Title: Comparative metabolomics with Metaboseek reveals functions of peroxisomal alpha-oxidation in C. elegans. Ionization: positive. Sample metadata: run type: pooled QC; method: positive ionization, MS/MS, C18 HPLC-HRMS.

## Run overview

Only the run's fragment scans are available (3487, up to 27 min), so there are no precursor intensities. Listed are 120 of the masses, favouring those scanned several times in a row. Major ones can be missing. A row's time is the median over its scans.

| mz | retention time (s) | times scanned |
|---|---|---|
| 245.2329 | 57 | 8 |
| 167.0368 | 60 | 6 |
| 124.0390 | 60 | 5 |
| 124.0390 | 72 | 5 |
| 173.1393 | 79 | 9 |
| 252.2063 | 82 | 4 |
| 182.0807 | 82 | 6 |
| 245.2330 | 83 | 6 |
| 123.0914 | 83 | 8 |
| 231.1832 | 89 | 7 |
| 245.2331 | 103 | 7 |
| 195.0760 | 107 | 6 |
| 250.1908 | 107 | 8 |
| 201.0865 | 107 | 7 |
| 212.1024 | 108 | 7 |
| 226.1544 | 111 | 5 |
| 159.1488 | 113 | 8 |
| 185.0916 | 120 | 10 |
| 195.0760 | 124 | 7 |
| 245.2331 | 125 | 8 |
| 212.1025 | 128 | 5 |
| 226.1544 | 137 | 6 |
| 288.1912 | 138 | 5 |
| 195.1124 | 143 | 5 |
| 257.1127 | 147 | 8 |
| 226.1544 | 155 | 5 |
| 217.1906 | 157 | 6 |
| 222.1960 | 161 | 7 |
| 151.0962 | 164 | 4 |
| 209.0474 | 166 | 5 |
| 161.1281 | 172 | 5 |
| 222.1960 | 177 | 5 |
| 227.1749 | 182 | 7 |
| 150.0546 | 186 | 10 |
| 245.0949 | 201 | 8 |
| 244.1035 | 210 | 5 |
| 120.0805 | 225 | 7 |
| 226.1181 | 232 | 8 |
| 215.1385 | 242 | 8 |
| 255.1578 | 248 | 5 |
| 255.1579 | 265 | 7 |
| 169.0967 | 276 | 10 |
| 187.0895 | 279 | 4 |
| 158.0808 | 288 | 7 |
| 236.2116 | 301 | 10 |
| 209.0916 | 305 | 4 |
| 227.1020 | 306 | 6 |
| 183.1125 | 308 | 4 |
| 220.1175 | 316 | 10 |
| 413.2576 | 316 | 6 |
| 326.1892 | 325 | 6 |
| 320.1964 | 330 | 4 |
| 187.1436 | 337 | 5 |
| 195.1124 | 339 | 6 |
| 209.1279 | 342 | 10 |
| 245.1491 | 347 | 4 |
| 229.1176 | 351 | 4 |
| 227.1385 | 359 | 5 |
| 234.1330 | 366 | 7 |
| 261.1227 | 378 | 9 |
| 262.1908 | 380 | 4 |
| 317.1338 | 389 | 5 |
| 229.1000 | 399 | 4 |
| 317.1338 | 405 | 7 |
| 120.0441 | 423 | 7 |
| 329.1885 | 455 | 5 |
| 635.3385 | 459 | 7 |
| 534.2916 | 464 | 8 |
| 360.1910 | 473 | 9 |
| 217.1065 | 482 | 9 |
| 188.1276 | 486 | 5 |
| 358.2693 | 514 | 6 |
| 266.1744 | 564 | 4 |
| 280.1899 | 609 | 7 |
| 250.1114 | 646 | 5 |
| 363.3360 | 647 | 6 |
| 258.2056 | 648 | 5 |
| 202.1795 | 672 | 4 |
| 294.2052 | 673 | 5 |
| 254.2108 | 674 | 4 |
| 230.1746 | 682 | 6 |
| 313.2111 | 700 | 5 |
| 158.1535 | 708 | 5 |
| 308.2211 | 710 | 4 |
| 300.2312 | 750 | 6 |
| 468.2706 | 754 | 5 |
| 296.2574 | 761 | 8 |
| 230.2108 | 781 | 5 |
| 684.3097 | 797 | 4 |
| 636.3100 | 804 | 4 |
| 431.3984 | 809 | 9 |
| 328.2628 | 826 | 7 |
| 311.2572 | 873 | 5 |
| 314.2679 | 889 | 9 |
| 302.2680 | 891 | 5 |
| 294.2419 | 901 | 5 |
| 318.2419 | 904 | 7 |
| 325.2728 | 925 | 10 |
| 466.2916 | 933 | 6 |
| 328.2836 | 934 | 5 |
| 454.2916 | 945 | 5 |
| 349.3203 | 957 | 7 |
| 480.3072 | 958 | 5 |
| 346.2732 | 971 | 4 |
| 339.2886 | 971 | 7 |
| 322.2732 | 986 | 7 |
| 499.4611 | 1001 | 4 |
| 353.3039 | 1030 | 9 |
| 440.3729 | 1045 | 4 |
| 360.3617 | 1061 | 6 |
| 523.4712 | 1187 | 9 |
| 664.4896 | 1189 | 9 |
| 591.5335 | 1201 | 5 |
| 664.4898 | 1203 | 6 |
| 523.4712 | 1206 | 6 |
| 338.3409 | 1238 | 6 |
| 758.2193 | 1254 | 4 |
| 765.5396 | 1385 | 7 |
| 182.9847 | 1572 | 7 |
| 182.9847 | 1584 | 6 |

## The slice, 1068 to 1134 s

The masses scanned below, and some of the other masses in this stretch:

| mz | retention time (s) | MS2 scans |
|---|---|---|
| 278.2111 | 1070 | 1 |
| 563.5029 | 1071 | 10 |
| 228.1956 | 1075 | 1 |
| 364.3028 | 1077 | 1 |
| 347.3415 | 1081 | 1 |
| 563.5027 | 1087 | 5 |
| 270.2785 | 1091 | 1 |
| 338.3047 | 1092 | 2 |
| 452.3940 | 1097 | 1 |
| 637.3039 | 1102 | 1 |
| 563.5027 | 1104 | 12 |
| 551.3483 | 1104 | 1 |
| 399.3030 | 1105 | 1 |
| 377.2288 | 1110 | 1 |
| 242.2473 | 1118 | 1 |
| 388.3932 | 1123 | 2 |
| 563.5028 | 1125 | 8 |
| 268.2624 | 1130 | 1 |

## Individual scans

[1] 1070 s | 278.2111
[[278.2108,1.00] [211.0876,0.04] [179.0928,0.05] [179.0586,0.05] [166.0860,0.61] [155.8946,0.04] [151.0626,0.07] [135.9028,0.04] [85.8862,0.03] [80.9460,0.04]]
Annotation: [M+H]+ of C17H27NO2; a weak lead is 2-Ethylhexyl 4-(dimethylamino)benzoate, CCCCC(CC)COC(=O)c1ccc(N(C)C)cc1 or something close to it. Class: Benzene and substituted derivatives.
Candidates for C17H27NO2 [M+H]+, with the chance of each: 2-Ethylhexyl 4-(dimethylamino)benzoate, CCCCC(CC)COC(=O)c1ccc(N(C)C)cc1 (39%); Terbucarb, CNC(=O)Oc1c(C(C)(C)C)cc(C)cc1C(C)(C)C (23%); none of these (38%)

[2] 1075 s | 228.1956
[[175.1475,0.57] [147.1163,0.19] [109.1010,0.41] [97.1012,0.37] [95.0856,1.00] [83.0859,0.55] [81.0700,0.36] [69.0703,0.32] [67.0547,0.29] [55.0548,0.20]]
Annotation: The ion is C13H26NO2+.

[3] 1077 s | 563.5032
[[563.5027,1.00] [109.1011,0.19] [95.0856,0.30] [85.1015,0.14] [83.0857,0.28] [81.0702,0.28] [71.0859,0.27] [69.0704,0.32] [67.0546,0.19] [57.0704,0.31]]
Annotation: Likely formula C36H68O5 ([M+H-H2O]+, ion C36H67O4+).

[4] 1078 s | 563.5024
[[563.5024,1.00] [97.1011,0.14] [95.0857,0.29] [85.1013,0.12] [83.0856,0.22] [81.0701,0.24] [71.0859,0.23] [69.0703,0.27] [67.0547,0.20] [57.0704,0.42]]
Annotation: Likely formula C36H68O5 ([M+H-H2O]+, ion C36H67O4+). Class: Glycerolipids.

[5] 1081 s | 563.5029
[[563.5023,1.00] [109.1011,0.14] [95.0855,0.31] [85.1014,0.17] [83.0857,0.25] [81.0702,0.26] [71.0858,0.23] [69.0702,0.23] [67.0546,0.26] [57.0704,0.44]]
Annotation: Likely formula C36H68O5 ([M+H-H2O]+, ion C36H67O4+).

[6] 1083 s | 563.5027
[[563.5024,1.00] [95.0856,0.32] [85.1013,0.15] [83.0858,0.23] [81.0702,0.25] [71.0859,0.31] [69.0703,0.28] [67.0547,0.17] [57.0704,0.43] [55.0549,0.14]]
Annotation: Likely formula C36H68O5 ([M+H-H2O]+, ion C36H67O4+). Class: Glycerolipids.

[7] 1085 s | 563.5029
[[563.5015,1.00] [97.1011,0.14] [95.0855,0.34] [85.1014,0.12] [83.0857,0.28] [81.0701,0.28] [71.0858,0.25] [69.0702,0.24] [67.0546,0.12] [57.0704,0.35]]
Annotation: Likely formula C36H68O5 ([M+H-H2O]+, ion C36H67O4+). Class: Glycerolipids.

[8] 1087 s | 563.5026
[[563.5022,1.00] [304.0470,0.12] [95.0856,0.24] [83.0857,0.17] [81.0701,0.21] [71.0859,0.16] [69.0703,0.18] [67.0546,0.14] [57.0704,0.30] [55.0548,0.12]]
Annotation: Likely formula C36H68O5 ([M+H-H2O]+, ion C36H67O4+). Class: Glycerolipids.

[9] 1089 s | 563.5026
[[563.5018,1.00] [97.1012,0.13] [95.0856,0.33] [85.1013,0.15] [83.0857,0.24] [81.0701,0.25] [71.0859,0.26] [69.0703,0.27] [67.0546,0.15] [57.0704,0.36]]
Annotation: Likely formula C36H68O5 ([M+H-H2O]+, ion C36H67O4+).

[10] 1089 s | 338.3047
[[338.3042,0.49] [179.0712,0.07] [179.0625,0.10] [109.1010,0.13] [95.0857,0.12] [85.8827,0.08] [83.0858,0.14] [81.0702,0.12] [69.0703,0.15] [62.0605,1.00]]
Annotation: [M+H]+ of NAE 19:2, C21H39NO2 (rule-based lipid annotation).

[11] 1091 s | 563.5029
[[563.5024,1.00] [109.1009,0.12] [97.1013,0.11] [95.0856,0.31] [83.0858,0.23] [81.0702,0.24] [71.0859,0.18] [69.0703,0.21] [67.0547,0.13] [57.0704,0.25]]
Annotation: Likely formula C36H68O5 ([M+H-H2O]+, ion C36H67O4+). Class: Glycerolipids.

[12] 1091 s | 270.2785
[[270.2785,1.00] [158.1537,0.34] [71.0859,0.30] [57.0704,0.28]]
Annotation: Likely formula C17H35NO ([M+H]+, ion C17H36NO+).
Candidates for C17H35NO [M+H]+, with the chance of each: N,N-bis(2-ethylhexyl)formamide, CCCCC(CC)CN(C=O)CC(CC)CCCC (28%); N,N-dioctylformamide, CCCCCCCCN(C=O)CCCCCCCC (6%); N-octylnonanamide, CCCCCCCCNC(=O)CCCCCCCC (4%); none of these (62%)

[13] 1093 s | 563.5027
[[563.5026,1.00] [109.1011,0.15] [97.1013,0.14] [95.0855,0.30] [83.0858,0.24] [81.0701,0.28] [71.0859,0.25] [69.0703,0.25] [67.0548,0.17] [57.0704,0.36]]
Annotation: Likely formula C36H68O5 ([M+H-H2O]+, ion C36H67O4+). Class: Glycerolipids.

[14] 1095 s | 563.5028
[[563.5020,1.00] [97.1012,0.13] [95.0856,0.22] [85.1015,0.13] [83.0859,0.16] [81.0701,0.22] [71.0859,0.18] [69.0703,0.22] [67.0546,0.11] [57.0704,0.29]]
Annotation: Likely formula C36H68O5 ([M+H-H2O]+, ion C36H67O4+). Class: Glycerolipids.

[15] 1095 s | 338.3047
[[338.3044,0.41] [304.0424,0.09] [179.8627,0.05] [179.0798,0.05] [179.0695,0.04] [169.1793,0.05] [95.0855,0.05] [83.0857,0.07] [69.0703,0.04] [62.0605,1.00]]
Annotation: Lipid: NAE 19:2 (C21H39NO2, [M+H]+). The chain is known only by its carbons and double bonds.

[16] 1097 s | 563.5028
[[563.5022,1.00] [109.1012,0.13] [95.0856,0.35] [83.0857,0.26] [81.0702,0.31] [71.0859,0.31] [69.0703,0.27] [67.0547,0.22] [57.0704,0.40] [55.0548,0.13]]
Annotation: Likely formula C36H68O5 ([M+H-H2O]+, ion C36H67O4+). Class: Glycerolipids.

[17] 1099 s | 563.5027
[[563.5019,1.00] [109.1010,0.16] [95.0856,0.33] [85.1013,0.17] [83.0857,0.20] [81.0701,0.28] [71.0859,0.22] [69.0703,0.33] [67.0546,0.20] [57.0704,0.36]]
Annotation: Likely formula C36H68O5 ([M+H-H2O]+, ion C36H67O4+). Class: Glycerolipids.

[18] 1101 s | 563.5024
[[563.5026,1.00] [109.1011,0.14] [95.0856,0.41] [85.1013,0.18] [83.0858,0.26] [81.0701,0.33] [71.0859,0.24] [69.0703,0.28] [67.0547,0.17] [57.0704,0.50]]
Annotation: Likely formula C36H68O5 ([M+H-H2O]+, ion C36H67O4+). Class: Glycerolipids.

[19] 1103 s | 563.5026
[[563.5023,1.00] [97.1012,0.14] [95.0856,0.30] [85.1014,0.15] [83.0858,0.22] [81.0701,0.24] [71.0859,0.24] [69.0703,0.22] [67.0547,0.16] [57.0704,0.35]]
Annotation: Likely formula C36H68O5 ([M+H-H2O]+, ion C36H67O4+). Class: Glycerolipids.

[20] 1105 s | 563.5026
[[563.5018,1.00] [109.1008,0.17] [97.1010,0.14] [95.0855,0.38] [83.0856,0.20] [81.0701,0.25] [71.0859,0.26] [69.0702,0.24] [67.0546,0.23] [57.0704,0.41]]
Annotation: Likely formula C36H68O5 ([M+H-H2O]+, ion C36H67O4+). Class: Glycerolipids.

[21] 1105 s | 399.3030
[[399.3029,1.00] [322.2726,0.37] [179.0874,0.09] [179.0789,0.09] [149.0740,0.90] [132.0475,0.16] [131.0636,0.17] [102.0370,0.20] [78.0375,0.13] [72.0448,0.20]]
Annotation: Tentative formulas, best first: C22H43N2O2S+ 0.11.

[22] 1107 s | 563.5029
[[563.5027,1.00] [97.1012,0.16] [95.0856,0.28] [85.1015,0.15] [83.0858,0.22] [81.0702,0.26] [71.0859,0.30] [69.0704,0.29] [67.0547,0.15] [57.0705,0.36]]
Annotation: Likely formula C36H68O5 ([M+H-H2O]+, ion C36H67O4+). Class: Glycerolipids.

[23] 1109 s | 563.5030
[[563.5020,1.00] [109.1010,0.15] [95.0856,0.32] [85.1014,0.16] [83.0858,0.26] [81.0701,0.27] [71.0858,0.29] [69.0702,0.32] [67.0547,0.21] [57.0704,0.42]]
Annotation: Likely formula C36H68O5 ([M+H-H2O]+, ion C36H67O4+). Class: Glycerolipids.

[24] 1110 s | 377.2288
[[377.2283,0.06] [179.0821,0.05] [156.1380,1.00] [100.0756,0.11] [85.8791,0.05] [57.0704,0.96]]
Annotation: Small ions: 156.1380 C9H18NO+, 100.0756 C5H10NO+.

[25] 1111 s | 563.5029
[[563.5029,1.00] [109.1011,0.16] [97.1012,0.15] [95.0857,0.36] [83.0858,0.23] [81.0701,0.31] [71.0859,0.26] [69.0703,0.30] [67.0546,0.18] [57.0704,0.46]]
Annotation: Likely formula C36H68O5 ([M+H-H2O]+, ion C36H67O4+). Class: Glycerolipids.

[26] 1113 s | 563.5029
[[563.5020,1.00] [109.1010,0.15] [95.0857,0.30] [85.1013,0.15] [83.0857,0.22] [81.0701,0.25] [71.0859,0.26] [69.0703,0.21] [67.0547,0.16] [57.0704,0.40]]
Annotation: Likely formula C36H68O5 ([M+H-H2O]+, ion C36H67O4+).

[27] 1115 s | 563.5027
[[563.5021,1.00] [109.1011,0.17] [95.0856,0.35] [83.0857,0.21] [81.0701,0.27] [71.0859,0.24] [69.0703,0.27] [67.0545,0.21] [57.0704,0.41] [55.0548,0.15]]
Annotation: Likely formula C36H68O5 ([M+H-H2O]+, ion C36H67O4+).

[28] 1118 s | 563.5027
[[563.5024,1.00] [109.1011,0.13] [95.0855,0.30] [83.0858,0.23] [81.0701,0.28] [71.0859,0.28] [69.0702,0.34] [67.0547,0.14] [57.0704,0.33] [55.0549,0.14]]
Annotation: Likely formula C36H68O5 ([M+H-H2O]+, ion C36H67O4+). Class: Glycerolipids.

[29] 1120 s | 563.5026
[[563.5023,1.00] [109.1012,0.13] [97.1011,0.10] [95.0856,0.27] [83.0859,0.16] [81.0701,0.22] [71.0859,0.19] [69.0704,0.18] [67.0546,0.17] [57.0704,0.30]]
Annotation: Likely formula C36H68O5 ([M+H-H2O]+, ion C36H67O4+). Class: Glycerolipids.

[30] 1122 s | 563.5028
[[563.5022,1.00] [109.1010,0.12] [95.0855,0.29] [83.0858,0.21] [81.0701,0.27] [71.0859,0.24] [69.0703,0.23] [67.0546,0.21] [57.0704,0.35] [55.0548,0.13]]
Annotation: Likely formula C36H68O5 ([M+H-H2O]+, ion C36H67O4+).

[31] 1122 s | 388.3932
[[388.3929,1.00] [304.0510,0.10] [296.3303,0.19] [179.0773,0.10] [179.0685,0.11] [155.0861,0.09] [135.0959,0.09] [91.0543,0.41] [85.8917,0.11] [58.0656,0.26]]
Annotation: The ion is C27H50N+.

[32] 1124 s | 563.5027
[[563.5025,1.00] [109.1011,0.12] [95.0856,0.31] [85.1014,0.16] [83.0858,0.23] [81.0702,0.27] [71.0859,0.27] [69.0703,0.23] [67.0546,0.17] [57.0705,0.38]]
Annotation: Likely formula C36H68O5 ([M+H-H2O]+, ion C36H67O4+). Class: Glycerolipids.

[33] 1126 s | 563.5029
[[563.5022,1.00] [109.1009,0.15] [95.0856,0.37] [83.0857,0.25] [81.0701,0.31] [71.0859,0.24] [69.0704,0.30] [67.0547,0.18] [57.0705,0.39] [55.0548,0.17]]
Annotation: Likely formula C36H68O5 ([M+H-H2O]+, ion C36H67O4+).

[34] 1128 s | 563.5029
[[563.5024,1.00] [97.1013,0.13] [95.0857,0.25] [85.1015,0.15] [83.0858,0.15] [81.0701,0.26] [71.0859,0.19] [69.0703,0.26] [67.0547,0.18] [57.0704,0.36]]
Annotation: Likely formula C36H68O5 ([M+H-H2O]+, ion C36H67O4+). Class: Glycerolipids.

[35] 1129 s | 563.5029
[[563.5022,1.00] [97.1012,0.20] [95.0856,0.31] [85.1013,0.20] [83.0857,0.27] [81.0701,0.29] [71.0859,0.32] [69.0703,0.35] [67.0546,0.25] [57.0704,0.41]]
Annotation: Likely formula C36H68O5 ([M+H-H2O]+, ion C36H67O4+). Class: Glycerolipids.

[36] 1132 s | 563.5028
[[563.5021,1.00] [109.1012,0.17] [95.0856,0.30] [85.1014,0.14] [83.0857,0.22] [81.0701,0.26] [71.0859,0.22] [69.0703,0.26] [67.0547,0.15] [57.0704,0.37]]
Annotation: Likely formula C36H68O5 ([M+H-H2O]+, ion C36H67O4+).

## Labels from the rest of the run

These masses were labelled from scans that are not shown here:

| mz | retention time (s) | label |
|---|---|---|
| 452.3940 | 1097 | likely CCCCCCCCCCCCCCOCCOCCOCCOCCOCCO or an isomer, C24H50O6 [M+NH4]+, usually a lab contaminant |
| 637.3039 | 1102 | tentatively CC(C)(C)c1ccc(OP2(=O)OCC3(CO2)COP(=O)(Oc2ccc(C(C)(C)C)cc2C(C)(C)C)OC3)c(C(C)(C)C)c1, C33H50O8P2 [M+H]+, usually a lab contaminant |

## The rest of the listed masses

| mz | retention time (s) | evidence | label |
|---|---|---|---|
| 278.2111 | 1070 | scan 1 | tentatively 2-Ethylhexyl 4-(dimethylamino)benzoate or an isomer, C17H27NO2 [M+H]+ |
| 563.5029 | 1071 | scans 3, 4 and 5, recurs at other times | probably C36H68O5 [M+H-H2O]+ (perhaps background, or a peak's tail) |
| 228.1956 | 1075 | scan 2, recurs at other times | C13H26NO2+ (perhaps background, or a peak's tail) |
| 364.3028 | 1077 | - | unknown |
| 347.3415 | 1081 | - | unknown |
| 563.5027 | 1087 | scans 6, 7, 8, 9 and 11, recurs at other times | probably C36H68O5 [M+H-H2O]+ (perhaps background, or a peak's tail) |
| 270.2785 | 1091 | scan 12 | probably C17H35NO [M+H]+ |
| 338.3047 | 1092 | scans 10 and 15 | NAE 19:2, C21H39NO2 [M+H]+ |
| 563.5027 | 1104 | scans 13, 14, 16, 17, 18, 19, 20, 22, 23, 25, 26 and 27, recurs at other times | probably C36H68O5 [M+H-H2O]+ (perhaps background, or a peak's tail) |
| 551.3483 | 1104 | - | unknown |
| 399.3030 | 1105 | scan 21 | unknown |
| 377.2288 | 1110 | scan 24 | unknown |
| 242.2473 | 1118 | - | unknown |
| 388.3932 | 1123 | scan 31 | probably C27H50N+ |
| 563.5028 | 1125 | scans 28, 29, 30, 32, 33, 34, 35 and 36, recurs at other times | probably C36H68O5 [M+H-H2O]+ (perhaps background, or a peak's tail) |
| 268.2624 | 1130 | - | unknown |